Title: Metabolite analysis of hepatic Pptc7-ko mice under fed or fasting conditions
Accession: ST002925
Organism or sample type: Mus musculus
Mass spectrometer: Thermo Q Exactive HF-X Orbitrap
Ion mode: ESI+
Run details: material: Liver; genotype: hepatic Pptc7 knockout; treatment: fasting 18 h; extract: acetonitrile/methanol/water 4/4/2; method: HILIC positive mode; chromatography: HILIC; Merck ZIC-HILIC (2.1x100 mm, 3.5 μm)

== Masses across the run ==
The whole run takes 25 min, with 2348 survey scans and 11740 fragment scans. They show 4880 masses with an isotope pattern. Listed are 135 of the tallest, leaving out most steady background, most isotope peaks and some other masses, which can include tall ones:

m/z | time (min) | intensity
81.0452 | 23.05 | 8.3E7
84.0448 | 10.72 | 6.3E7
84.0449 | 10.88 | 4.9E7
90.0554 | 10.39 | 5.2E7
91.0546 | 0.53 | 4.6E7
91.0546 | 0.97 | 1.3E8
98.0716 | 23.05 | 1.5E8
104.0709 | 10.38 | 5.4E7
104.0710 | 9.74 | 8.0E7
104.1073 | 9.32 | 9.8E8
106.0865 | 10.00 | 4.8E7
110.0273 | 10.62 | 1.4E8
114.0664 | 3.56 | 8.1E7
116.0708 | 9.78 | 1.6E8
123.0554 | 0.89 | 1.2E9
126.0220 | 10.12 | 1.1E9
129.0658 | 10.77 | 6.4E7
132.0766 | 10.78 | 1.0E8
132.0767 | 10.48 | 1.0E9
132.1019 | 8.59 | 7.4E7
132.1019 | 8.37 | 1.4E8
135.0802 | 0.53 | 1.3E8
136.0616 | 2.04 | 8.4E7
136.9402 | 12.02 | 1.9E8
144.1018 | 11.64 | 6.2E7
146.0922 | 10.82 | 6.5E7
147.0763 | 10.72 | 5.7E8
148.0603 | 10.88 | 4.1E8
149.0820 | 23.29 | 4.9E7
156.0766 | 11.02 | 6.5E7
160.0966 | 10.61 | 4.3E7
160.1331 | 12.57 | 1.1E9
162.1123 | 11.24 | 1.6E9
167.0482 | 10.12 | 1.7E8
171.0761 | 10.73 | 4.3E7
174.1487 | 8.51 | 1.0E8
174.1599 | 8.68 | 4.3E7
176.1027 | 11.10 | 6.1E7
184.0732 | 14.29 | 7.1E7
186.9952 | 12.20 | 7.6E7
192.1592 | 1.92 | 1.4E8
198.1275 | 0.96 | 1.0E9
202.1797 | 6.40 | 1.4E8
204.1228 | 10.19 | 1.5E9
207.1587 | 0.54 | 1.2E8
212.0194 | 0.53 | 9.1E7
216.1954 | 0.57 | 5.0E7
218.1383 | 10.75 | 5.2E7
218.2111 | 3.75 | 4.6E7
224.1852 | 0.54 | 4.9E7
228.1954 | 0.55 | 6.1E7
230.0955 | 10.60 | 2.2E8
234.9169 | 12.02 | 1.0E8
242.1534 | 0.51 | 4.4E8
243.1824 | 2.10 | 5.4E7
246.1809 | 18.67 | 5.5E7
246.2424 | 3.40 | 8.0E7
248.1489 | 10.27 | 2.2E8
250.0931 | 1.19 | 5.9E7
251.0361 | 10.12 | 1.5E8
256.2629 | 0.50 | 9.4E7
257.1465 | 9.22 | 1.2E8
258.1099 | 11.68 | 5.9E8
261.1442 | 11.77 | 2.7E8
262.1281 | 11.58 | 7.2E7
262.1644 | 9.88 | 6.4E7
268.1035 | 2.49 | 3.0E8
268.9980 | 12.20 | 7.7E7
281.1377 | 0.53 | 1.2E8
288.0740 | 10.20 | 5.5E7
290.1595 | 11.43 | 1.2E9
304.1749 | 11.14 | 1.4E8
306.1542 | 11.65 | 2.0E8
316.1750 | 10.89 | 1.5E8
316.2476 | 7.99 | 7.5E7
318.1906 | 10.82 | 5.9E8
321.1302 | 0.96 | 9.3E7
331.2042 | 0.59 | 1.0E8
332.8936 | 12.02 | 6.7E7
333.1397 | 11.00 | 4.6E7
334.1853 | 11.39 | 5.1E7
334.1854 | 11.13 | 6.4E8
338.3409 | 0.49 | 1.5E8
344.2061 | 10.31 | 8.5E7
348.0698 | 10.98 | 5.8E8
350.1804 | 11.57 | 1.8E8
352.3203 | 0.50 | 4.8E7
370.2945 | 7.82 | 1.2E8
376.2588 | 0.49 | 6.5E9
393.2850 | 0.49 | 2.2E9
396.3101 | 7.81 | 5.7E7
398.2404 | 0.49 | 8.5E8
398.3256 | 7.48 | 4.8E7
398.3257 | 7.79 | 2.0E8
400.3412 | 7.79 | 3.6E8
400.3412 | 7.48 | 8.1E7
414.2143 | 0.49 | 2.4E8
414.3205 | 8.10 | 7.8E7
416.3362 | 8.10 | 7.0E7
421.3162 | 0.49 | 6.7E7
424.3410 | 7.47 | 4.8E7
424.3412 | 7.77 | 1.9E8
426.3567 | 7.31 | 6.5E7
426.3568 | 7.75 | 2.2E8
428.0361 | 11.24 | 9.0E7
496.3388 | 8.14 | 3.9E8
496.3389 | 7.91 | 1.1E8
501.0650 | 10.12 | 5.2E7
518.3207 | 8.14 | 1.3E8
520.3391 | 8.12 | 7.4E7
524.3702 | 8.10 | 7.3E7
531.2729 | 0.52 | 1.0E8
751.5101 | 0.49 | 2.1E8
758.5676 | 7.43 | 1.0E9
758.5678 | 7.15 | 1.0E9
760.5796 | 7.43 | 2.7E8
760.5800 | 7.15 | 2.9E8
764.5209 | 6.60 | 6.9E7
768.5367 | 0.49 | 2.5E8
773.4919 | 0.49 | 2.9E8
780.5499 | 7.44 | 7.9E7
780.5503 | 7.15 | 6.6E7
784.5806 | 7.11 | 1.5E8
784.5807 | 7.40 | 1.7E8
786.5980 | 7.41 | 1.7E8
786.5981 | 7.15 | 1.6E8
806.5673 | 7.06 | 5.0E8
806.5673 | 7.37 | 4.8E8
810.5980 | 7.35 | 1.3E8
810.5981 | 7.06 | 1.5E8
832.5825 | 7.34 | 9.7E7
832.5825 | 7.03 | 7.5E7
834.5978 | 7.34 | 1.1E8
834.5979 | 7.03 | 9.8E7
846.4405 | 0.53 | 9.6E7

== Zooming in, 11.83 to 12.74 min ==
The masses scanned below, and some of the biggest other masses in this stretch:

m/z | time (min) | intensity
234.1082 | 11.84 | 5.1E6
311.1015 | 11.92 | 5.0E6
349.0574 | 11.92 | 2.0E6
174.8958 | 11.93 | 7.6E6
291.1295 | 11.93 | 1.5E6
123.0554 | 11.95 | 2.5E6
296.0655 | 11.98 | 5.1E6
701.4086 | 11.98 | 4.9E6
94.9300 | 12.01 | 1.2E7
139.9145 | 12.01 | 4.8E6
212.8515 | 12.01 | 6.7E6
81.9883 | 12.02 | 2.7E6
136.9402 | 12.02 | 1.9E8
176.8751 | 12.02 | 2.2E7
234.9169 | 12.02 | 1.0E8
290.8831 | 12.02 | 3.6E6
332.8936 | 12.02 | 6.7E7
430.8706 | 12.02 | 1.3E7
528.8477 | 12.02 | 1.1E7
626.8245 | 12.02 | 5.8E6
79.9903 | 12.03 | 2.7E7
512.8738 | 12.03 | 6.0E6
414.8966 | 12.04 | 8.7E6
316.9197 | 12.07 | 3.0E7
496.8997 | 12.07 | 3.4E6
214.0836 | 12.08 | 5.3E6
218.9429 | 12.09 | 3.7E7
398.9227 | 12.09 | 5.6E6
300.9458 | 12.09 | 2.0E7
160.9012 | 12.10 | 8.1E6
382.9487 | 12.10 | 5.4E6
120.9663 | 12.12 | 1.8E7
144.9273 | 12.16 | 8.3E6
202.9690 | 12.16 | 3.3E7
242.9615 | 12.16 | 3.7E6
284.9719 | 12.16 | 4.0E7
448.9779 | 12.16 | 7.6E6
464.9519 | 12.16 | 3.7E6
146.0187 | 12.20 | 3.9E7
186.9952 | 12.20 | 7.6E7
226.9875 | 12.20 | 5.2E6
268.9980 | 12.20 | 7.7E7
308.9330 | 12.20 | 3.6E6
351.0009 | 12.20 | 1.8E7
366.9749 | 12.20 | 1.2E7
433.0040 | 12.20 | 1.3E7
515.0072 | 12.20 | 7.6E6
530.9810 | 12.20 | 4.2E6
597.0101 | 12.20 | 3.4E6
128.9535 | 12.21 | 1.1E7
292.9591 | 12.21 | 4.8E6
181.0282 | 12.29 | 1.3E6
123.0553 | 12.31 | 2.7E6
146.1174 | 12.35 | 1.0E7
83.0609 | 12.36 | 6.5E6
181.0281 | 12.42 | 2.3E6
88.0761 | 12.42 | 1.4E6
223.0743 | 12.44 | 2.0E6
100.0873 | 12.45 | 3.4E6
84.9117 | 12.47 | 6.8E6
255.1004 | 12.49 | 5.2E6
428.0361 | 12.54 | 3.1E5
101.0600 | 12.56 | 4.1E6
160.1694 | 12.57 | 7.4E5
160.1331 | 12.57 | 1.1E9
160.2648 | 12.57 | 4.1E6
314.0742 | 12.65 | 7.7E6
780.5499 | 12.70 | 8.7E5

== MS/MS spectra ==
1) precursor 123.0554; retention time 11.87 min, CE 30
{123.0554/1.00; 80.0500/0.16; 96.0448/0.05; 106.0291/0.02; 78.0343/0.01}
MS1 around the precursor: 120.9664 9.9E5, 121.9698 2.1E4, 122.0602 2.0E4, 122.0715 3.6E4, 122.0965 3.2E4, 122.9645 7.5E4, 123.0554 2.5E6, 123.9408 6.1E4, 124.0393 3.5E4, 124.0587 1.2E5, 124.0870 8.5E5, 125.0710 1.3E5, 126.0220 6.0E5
[M+H]+ of C6H6N2O; best candidate, uncertain: Nicotinamide, NC(=O)c1cccnc1. (p = 0.64).
Possible structures for C6H6N2O [M+H]+ (probability): Nicotinamide, NC(=O)c1cccnc1: 0.64; something else: 0.36
Assigned peaks: 78.0343: C5H4N+ (loss of CH3NO); 80.0500: C5H6N+ (loss of HNCO); 96.0448: C5H6NO+ (loss of HCN); 106.0291: C6H4NO+ (loss of NH3); 123.0554: C6H7N2O+ precursor

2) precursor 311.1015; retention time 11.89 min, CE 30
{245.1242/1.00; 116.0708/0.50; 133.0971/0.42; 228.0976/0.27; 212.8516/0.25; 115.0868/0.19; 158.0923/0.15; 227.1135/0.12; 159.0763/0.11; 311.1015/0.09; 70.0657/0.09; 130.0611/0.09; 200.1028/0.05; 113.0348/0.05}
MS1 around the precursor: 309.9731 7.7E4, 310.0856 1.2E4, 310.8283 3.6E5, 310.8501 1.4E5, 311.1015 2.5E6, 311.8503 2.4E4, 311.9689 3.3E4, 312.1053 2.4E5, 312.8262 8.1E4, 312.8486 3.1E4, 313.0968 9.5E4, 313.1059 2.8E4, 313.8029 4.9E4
C9H19N4O6S+; most likely C9H18N4O6S as [M+H]+. No structure assigned. (p = 0.88).
Possible structures for C9H18N4O6S [M+H]+ (probability): N=C(NCCCC(N)C(=O)O)NC(CS(=O)O)C(=O)O (in silico): 0.12; something else: 0.88
Assigned peaks: 70.0657: C4H8N+; 113.0348: C4H5N2O2+; 115.0868: C5H11N2O+; 116.0708: C5H10NO2+; 130.0611: C4H8N3O2+; 133.0971: C5H13N2O2+; 158.0923: C6H12N3O2+; 159.0763: C6H11N2O3+; 200.1028: C8H14N3O3+; 227.1135: C9H15N4O3+; 228.0976: C9H14N3O4+; 245.1242: C9H17N4O4+ (loss of H2O2S); 311.1015: C9H19N4O6S+ precursor

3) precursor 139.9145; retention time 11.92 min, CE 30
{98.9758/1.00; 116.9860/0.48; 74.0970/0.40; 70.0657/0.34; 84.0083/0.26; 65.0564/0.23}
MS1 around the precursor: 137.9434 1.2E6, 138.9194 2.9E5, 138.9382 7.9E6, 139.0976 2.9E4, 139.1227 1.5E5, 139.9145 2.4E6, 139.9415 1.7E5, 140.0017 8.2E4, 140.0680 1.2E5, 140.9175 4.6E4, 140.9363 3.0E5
No confident match or formula.

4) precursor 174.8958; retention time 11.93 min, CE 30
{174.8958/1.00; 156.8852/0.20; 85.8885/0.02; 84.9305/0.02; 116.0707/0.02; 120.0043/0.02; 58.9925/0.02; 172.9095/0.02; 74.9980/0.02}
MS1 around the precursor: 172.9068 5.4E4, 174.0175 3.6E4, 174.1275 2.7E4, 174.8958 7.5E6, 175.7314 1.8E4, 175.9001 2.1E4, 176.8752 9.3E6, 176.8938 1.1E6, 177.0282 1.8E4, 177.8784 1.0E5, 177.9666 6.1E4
Likely inorganic or metal-containing ion. (p = 0.65)

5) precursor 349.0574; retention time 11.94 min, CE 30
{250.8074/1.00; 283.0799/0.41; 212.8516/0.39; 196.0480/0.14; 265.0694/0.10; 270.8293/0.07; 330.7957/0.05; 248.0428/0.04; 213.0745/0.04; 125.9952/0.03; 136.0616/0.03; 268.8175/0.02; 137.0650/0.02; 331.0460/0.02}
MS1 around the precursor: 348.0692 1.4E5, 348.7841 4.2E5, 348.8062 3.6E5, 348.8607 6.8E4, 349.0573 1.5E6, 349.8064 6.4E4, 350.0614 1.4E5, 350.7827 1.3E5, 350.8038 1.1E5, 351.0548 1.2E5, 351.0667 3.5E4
Comes out with scan 2, and together they fit one molecule, C9H18N4O6S, as [M+H]+ there and [M+K]+ here. The ion is then C9H18KN4O6S+.

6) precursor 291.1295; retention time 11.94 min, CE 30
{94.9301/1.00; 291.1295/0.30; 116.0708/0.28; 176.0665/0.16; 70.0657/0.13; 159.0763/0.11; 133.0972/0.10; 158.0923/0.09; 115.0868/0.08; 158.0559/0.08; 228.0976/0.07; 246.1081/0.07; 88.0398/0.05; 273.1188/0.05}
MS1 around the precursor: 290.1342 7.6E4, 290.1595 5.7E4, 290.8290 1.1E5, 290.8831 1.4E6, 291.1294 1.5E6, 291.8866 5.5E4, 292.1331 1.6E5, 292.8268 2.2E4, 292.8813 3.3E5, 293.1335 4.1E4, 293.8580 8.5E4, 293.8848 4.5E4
Likely Argininosuccinic acid, N=C(NCCCC(N)C(=O)O)NC(CC(=O)O)C(=O)O (C10H18N4O6, [M+H]+). Much of the strong signal is not assigned to this ion. The spectrum may be mixed.

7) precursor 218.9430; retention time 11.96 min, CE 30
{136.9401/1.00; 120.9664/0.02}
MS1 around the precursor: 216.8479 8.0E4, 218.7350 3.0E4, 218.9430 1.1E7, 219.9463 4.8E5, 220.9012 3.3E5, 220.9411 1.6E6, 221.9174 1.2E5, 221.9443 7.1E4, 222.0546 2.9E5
Reads as salt cluster ion (C2H6O6PNaK+). (p = 0.97)

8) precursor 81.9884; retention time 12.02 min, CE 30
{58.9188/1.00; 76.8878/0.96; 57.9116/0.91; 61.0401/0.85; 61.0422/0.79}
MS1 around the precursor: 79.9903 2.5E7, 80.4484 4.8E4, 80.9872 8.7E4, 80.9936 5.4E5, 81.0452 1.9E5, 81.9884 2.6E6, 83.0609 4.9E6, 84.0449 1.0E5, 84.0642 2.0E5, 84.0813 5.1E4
Likely inorganic or metal-containing ion. (p = 0.65)

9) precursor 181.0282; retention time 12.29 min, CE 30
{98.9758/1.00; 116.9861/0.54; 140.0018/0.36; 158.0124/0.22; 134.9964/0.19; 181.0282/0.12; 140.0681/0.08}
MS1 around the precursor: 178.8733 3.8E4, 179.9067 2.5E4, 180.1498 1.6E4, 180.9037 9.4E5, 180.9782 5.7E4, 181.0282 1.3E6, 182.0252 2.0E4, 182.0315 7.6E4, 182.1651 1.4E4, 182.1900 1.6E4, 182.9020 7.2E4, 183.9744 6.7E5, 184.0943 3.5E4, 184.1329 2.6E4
Reads as calcium adduct ion (CaC6H9N2O2+). (p = 0.89)

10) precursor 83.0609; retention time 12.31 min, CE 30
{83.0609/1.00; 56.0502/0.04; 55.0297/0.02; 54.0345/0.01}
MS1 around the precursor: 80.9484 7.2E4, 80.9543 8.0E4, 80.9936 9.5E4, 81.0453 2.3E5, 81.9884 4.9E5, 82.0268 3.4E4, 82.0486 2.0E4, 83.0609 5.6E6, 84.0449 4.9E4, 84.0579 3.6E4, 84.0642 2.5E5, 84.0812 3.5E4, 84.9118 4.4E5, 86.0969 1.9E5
Tentative composition C4H7N2+. (p = 0.83). Likely class: Azoles.
Possible structures for C4H6N2 [M+H]+ (probability): Fomepizole, Cc1cn[nH]c1: 0.32; 4-methylimidazole, Cc1cnc[nH]1: 0.12; 1-Methylimidazole, Cn1ccnc1: 0.04; 2-Methylimidazole, Cc1ncc[nH]1: 0.04; something else: 0.48
Assigned peaks: 54.0345: C3H4N+ (loss of CH3N); 55.0297: C2H3N2+ (loss of C2H4); 56.0502: C3H6N+ (loss of HCN); 83.0609: C4H7N2+ precursor

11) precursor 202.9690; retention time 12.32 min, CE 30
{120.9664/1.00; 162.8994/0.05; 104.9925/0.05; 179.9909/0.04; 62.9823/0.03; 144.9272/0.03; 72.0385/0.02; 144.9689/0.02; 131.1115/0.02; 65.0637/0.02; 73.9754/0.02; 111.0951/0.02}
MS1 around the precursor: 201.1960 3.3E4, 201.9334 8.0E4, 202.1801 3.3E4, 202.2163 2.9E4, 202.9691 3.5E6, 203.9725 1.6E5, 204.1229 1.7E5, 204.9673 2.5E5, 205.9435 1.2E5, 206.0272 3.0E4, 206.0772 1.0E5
Reads as salt cluster ion (C2H6O6PNa2+). (p = 0.97)

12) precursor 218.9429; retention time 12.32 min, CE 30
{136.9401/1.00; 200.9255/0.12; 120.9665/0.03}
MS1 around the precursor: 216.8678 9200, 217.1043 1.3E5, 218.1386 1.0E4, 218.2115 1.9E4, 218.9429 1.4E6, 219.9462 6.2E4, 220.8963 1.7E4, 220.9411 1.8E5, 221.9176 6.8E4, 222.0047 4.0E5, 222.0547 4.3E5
Likely inorganic or metal-containing ion. (p = 0.80)

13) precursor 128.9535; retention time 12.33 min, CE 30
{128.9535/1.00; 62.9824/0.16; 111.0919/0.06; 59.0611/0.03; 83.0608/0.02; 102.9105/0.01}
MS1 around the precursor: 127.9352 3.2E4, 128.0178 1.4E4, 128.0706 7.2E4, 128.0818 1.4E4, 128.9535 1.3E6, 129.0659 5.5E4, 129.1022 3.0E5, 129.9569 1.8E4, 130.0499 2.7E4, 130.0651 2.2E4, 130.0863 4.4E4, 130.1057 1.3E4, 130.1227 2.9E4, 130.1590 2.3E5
No annotation.

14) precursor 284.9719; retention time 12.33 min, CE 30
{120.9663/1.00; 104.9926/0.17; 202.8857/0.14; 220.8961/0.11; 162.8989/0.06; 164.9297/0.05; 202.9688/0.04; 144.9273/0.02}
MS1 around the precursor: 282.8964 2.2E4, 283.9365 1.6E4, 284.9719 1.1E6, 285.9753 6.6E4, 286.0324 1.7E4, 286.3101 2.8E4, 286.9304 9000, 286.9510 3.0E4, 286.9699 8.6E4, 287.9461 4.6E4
Likely inorganic or metal-containing ion. (p = 0.80)

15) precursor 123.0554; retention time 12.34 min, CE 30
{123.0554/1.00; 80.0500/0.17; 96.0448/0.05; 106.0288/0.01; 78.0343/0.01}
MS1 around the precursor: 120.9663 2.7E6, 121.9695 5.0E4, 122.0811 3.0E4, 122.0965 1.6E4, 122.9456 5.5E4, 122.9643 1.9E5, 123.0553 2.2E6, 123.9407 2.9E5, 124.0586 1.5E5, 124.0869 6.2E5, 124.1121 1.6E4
[M+H]+ of C6H6N2O; best candidate, uncertain: Nicotinamide, NC(=O)c1cccnc1. (p = 0.65).
Possible structures for C6H6N2O [M+H]+ (probability): Nicotinamide, NC(=O)c1cccnc1: 0.65; something else: 0.35
Assigned peaks: 78.0343: C5H4N+ (loss of CH3NO); 80.0500: C5H6N+ (loss of HNCO); 96.0448: C5H6NO+ (loss of HCN); 106.0288: C6H4NO+ (loss of NH3); 123.0554: C6H7N2O+ precursor

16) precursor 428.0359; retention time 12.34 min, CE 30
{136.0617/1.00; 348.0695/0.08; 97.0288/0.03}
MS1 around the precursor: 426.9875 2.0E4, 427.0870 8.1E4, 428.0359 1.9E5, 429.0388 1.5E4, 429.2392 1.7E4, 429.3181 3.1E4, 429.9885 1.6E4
[M+H]+ of C10H15N5O10P2; best candidate, uncertain: Adenosine 5'-diphosphate, Nc1ncnc2c1ncn2C1OC(COP(=O)(O)OP(=O)(O)O)C(O)C1O. (p = 0.69). Likely class: Purine nucleotides.
Possible structures for C10H15N5O10P2 [M+H]+ (probability): Adenosine 5'-diphosphate, Nc1ncnc2c1ncn2C1OC(COP(=O)(O)OP(=O)(O)O)C(O)C1O: 0.69; Adenosine 3',5'-diphosphate, Nc1ncnc2c1ncn2C1OC(COP(=O)(O)O)C(OP(=O)(O)O)C1O: 0.05; something else: 0.26
Assigned peaks: 136.0617: C5H6N5+

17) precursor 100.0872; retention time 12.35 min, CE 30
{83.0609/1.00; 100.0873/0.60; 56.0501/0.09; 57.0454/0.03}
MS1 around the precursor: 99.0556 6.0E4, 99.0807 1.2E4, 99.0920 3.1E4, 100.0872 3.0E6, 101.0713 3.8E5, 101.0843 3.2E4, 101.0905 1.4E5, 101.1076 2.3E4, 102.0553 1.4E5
C4H10N3+; most likely C4H9N3 as [M+H]+. No structure assigned. (p = 0.80).
Assigned peaks: 56.0501: C3H6N+ (loss of CH4N2); 83.0609: C4H7N2+ (loss of NH3); 100.0873: C4H10N3+ precursor

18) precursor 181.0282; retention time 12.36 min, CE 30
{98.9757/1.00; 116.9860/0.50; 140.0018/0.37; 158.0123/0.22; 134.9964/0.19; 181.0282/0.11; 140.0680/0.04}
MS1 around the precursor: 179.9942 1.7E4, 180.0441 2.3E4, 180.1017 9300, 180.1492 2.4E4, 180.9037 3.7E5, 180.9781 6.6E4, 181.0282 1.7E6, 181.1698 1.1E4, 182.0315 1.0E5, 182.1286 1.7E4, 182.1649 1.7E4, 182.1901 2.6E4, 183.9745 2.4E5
Reads as calcium adduct ion (CaC6H9N2O2+). (p = 0.89)

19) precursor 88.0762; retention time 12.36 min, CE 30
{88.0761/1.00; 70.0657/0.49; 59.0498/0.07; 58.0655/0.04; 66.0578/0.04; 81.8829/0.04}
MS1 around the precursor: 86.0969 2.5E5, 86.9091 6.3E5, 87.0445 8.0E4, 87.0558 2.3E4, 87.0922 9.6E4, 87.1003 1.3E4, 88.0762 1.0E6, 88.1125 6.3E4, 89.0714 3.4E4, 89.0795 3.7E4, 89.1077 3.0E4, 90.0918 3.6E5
Precursor loses H2O to 70.0657. Low-mass fragments fit 58.0655 C3H8N+.

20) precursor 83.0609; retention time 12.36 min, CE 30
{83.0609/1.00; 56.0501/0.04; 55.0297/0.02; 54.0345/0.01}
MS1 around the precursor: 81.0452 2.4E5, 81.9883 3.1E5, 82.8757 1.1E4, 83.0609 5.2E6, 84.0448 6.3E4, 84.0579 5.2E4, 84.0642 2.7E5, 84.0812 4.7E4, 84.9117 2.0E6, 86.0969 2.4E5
Tentative composition C4H7N2+. (p = 0.83).
Possible structures for C4H6N2 [M+H]+ (probability): Fomepizole, Cc1cn[nH]c1: 0.32; 4-methylimidazole, Cc1cnc[nH]1: 0.12; 1-Methylimidazole, Cn1ccnc1: 0.04; 2-Methylimidazole, Cc1ncc[nH]1: 0.04; something else: 0.48
Assigned peaks: 54.0345: C3H4N+ (loss of CH3N); 55.0297: C2H3N2+ (loss of C2H4); 56.0501: C3H6N+ (loss of HCN); 83.0609: C4H7N2+ precursor

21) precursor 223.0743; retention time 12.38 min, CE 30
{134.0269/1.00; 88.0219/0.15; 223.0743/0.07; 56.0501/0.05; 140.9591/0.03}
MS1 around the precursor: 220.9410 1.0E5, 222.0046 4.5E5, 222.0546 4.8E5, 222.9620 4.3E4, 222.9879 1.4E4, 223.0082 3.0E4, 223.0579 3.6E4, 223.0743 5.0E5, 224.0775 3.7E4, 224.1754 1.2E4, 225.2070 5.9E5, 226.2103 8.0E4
Likely Cystathionine, NC(CCSCC(N)C(=O)O)C(=O)O (C7H14N2O4S, [M+H]+). (p = 0.87). Likely class: Carboxylic acids and derivatives.
Possible structures for C7H14N2O4S [M+H]+ (probability): Cystathionine, NC(CCSCC(N)C(=O)O)C(=O)O: 0.87; something else: 0.13
Assigned peaks: 56.0501: C3H6N+; 88.0219: C3H6NS+; 134.0269: C4H8NO2S+ (loss of C3H7NO2); 223.0743: C7H15N2O4S+ precursor

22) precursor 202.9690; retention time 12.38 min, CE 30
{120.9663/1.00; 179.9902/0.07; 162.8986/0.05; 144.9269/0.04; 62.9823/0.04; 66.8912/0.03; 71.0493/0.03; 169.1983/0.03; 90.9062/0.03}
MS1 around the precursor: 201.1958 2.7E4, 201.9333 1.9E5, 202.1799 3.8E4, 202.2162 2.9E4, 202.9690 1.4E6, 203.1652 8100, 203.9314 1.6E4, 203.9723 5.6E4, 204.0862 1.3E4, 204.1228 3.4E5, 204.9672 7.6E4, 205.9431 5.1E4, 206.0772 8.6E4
Reads as salt cluster ion (C2H6O6PNa2+). (p = 0.97)

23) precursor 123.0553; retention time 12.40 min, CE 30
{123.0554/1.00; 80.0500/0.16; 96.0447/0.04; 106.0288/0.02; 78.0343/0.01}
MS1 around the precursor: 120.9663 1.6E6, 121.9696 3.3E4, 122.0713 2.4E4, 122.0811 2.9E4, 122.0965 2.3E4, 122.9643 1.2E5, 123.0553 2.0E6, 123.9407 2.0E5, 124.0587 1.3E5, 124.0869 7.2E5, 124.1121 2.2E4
[M+H]+ of C6H6N2O; best candidate, uncertain: Nicotinamide, NC(=O)c1cccnc1. (p = 0.64).
Possible structures for C6H6N2O [M+H]+ (probability): Nicotinamide, NC(=O)c1cccnc1: 0.64; something else: 0.36
Assigned peaks: 80.0500: C5H6N+ (loss of HNCO); 96.0447: C5H6NO+ (loss of HCN); 106.0288: C6H4NO+ (loss of NH3); 123.0554: C6H7N2O+ precursor

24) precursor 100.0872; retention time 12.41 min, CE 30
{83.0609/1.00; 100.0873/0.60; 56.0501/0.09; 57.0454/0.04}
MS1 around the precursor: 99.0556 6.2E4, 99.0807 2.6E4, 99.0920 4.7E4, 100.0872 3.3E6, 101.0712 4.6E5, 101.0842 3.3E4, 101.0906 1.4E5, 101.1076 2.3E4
C4H10N3+; most likely C4H9N3 as [M+H]+. No structure assigned. (p = 0.80).
Assigned peaks: 56.0501: C3H6N+ (loss of CH4N2); 83.0609: C4H7N2+ (loss of NH3); 100.0873: C4H10N3+ precursor

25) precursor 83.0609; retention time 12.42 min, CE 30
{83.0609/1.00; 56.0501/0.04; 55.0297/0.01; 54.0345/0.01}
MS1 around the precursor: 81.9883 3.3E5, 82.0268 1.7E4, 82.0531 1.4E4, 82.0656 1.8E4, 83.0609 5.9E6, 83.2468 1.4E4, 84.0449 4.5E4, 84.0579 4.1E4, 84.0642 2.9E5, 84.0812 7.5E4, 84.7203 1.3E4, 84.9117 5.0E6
Tentative composition C4H7N2+. (p = 0.83).
Possible structures for C4H6N2 [M+H]+ (probability): Fomepizole, Cc1cn[nH]c1: 0.32; 4-methylimidazole, Cc1cnc[nH]1: 0.12; 1-Methylimidazole, Cn1ccnc1: 0.04; 2-Methylimidazole, Cc1ncc[nH]1: 0.04; something else: 0.48
Assigned peaks: 54.0345: C3H4N+ (loss of CH3N); 55.0297: C2H3N2+ (loss of C2H4); 56.0501: C3H6N+ (loss of HCN); 83.0609: C4H7N2+ precursor

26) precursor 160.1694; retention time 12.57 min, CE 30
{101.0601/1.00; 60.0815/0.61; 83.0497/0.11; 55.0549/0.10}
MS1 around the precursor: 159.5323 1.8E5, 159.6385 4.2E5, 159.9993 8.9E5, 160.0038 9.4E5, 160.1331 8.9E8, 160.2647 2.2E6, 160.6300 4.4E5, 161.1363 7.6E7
Tentative composition C9H22NO+. The spectrum may be mixed.

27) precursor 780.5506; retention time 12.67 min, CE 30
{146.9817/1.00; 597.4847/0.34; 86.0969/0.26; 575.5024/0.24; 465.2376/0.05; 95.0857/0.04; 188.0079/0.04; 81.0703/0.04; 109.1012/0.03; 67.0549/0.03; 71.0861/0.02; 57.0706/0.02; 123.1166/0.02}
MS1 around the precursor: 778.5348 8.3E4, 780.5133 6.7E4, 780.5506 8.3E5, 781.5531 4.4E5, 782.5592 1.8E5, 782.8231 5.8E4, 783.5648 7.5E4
C42H80NNaO8P+; most likely C42H80NO8P as [M+Na]+. No structure assigned. (p = 0.82). Likely class: Glycerophospholipids.
Assigned peaks: 86.0969: C5H12N+; 95.0857: C7H11+; 146.9817: C2H5NaO4P+; 465.2376: C23H39NaO6P+

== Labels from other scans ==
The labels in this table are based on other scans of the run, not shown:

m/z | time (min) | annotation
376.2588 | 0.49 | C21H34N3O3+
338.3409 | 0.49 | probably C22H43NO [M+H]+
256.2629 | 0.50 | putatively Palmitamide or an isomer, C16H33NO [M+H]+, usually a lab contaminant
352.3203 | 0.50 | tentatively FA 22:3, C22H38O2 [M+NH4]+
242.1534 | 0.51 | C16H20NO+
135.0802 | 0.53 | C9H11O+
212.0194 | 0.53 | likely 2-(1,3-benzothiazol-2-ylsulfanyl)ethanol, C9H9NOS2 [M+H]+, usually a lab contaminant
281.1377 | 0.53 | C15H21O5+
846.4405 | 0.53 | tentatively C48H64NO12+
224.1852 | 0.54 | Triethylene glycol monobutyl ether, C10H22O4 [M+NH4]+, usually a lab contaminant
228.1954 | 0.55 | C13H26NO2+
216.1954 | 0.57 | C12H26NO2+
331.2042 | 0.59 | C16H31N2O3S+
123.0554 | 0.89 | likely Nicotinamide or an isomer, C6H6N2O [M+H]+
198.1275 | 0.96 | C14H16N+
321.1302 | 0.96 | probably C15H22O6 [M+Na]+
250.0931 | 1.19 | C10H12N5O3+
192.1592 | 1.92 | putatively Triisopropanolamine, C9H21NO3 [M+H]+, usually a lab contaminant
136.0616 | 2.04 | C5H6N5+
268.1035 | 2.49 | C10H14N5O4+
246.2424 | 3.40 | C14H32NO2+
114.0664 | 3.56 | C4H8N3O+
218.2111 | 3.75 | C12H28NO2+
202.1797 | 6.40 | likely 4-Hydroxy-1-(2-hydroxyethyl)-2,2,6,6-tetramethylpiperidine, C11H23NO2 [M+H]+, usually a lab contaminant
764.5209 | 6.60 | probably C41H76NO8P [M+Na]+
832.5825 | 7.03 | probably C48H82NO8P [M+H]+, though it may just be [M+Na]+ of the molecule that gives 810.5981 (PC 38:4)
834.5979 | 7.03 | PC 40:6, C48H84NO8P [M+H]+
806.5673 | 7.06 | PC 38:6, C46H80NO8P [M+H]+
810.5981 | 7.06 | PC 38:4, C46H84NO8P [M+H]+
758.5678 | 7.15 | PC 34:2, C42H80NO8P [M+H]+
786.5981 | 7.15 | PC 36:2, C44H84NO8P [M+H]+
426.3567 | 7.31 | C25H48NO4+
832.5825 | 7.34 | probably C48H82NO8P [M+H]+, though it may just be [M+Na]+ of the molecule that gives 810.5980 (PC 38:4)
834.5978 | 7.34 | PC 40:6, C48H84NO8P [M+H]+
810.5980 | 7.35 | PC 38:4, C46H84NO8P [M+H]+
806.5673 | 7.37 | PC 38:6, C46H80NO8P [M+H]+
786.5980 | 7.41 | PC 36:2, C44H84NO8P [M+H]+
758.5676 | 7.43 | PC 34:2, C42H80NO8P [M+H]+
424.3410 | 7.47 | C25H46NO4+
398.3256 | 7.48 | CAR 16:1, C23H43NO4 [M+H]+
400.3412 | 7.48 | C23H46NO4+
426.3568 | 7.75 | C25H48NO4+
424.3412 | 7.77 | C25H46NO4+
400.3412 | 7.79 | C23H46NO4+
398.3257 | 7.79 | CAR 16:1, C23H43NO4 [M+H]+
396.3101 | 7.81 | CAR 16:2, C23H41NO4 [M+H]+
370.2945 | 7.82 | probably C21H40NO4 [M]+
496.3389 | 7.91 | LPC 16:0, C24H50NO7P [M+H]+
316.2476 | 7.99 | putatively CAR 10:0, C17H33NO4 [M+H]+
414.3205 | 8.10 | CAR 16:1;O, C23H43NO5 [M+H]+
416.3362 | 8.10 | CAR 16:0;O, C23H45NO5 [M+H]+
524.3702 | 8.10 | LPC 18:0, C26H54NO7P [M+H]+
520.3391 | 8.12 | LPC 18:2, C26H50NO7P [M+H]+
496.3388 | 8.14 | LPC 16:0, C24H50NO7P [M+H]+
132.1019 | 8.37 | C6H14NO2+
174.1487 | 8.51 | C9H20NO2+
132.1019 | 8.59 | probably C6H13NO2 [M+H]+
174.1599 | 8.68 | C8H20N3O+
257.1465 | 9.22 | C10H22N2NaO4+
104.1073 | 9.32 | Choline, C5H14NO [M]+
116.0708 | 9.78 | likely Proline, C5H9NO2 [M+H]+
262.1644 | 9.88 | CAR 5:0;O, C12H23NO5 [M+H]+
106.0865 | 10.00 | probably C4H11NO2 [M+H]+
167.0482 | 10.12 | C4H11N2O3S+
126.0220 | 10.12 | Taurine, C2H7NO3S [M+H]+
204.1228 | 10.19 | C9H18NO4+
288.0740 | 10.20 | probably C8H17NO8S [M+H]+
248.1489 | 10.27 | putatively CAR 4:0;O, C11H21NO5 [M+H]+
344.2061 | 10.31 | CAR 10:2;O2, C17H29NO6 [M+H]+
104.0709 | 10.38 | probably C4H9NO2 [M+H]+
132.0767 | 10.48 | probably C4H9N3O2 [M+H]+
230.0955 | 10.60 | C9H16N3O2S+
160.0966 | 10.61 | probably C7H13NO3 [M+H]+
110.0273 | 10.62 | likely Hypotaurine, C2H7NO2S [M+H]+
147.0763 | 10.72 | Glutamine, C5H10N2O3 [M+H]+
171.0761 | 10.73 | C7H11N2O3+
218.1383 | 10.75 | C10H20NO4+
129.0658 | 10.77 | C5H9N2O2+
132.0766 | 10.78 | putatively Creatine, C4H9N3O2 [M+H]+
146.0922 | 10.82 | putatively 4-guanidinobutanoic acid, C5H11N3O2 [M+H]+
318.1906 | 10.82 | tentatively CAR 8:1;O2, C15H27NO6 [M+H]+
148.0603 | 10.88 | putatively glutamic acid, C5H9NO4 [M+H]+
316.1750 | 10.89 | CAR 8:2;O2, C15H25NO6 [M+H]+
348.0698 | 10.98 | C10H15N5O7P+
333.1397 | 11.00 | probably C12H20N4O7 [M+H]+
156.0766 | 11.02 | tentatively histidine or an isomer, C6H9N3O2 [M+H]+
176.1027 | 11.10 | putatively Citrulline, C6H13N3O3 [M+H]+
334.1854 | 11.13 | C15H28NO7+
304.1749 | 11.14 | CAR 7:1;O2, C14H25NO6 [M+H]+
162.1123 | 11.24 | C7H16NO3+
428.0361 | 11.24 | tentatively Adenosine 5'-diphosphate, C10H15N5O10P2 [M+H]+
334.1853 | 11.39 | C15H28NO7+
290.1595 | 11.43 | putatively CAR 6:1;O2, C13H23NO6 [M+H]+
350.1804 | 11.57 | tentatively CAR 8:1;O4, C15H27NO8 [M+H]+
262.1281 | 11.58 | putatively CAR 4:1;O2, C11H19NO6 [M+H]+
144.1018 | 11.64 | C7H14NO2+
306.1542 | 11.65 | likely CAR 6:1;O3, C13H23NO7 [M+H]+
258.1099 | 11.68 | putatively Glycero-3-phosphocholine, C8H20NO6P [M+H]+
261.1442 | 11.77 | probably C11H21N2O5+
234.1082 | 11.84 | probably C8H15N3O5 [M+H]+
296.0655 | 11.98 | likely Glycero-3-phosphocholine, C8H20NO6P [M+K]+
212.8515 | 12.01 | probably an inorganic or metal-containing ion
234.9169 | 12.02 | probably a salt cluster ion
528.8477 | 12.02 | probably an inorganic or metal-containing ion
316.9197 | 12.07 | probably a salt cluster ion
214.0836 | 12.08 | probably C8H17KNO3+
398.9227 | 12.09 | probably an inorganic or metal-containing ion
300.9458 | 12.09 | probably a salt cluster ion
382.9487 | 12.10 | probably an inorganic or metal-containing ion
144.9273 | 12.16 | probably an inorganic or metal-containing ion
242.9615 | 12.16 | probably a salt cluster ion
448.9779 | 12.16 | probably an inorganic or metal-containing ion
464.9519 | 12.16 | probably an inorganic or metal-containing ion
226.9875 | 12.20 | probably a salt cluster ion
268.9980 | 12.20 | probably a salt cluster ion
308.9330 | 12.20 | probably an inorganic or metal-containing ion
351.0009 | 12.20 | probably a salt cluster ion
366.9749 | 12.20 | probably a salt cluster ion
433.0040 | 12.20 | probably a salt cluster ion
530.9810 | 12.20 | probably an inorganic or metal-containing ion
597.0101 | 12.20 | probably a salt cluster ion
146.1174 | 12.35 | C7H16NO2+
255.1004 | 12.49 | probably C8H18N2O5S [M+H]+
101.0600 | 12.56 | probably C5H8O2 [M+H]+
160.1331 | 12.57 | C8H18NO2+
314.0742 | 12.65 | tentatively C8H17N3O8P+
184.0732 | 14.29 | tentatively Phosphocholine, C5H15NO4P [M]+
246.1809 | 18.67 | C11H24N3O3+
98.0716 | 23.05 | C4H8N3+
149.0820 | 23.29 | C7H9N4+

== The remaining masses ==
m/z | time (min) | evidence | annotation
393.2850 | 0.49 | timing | probably [M+NH4]+ of the molecule that gives 376.2588 (C21H33N3O3)
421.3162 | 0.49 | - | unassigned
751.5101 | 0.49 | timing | probably [2M+H]+ of the molecule that gives 376.2588 (C21H33N3O3)
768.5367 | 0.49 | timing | probably [2M+NH4]+ of the molecule that gives 376.2588 (C21H33N3O3)
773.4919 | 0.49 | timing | probably [2M+Na]+ of the molecule that gives 376.2588 (C21H33N3O3)
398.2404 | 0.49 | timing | probably [M+Na]+ of the molecule that gives 376.2588 (C21H33N3O3)
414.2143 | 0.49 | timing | probably [M+K]+ of the molecule that gives 376.2588 (C21H33N3O3)
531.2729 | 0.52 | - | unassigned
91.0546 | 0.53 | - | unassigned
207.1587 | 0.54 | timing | probably [M+H]+ of the molecule that gives 224.1852 (Triethylene glycol monobutyl ether), usually a lab contaminant
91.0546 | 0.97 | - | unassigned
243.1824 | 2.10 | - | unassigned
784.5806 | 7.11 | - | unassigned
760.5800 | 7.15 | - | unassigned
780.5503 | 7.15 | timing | probably [M+Na]+ of the molecule that gives 758.5678 (PC 34:2)
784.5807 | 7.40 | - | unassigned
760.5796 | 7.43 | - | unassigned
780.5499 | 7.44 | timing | probably [M+Na]+ of the molecule that gives 758.5676 (PC 34:2)
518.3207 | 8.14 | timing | probably [M+Na]+ of the molecule that gives 496.3388 (LPC 16:0)
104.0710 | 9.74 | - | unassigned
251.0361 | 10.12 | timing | probably [2M+H]+ of the molecule that gives 126.0220 (Taurine)
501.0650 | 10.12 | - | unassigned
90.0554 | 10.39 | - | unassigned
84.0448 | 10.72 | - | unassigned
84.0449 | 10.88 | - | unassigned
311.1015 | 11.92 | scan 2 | probably C9H18N4O6S [M+H]+
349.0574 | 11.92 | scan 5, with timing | probably [M+K]+ of the molecule that gives 311.1015 (C9H18N4O6S)
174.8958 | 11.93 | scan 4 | probably an inorganic or metal-containing ion
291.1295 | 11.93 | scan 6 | likely Argininosuccinic acid, C10H18N4O6 [M+H]+ (the spectrum may be mixed)
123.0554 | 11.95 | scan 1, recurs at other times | tentatively Nicotinamide, C6H6N2O [M+H]+ (perhaps background, or a peak's tail)
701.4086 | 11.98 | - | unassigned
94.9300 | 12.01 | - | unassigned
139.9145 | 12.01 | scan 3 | unassigned
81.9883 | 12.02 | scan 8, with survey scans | probably an isotope peak of 79.9903
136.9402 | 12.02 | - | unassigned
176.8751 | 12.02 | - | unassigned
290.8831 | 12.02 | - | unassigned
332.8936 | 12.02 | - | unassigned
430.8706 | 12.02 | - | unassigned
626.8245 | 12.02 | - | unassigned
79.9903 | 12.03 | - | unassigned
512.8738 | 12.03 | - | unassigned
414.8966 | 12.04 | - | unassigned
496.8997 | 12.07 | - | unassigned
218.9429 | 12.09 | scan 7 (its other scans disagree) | probably a salt cluster ion
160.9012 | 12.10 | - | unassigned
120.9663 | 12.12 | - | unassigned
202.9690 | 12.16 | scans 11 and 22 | probably a salt cluster ion
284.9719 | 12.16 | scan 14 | probably an inorganic or metal-containing ion
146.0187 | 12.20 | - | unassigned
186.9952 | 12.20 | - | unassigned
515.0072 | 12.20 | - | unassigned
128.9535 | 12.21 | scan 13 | unassigned
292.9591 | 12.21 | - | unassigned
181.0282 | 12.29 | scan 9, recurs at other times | probably a calcium adduct ion (perhaps background, or a peak's tail)
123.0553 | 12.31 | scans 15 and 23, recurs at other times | tentatively Nicotinamide, C6H6N2O [M+H]+ (perhaps background, or a peak's tail)
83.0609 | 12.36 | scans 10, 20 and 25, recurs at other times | tentatively C4H7N2+ (perhaps background, or a peak's tail)
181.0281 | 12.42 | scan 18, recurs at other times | probably a calcium adduct ion (perhaps background, or a peak's tail)
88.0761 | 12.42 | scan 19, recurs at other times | unassigned (perhaps background, or a peak's tail)
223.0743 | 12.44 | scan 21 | likely Cystathionine, C7H14N2O4S [M+H]+
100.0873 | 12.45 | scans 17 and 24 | probably C4H9N3 [M+H]+
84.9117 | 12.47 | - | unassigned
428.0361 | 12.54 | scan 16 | tentatively Adenosine 5'-diphosphate, C10H15N5O10P2 [M+H]+
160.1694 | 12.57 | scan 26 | tentatively C9H22NO+ (the spectrum may be mixed)
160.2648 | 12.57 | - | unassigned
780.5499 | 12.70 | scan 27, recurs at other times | probably C42H80NO8P [M+Na]+ (perhaps background, or a peak's tail)
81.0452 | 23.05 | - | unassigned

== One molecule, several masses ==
- At 0.49 min, 7 masses probably come from one molecule, C21H33N3O3: 376.2588 [M+H]+, 398.2404 [M+Na]+, 393.2850 [M+NH4]+, 414.2143 [M+K]+, 751.5101 [2M+H]+, 773.4919 [2M+Na]+ and 768.5367 [2M+NH4]+.
- At 0.54 min, 2 masses probably come from one molecule, Triethylene glycol monobutyl ether (C10H22O4), usually a lab contaminant: 224.1852 [M+NH4]+ and 207.1587 [M+H]+.
- At 7.15 min, 2 masses probably come from one molecule, PC 34:2 (C42H80NO8P): 758.5678 [M+H]+ and 780.5503 [M+Na]+.
- At 7.43 min, 2 masses probably come from one molecule, PC 34:2 (C42H80NO8P): 758.5676 [M+H]+ and 780.5499 [M+Na]+.
- At 8.14 min, 2 masses probably come from one molecule, LPC 16:0 (C24H50NO7P): 496.3388 [M+H]+ and 518.3207 [M+Na]+.
- At 10.12 min, 2 masses probably come from one molecule, Taurine (C2H7NO3S): 126.0220 [M+H]+ and 251.0361 [2M+H]+.
- At 11.92 min, 2 masses probably come from one molecule, C9H18N4O6S: 311.1015 [M+H]+ and 349.0574 [M+K]+.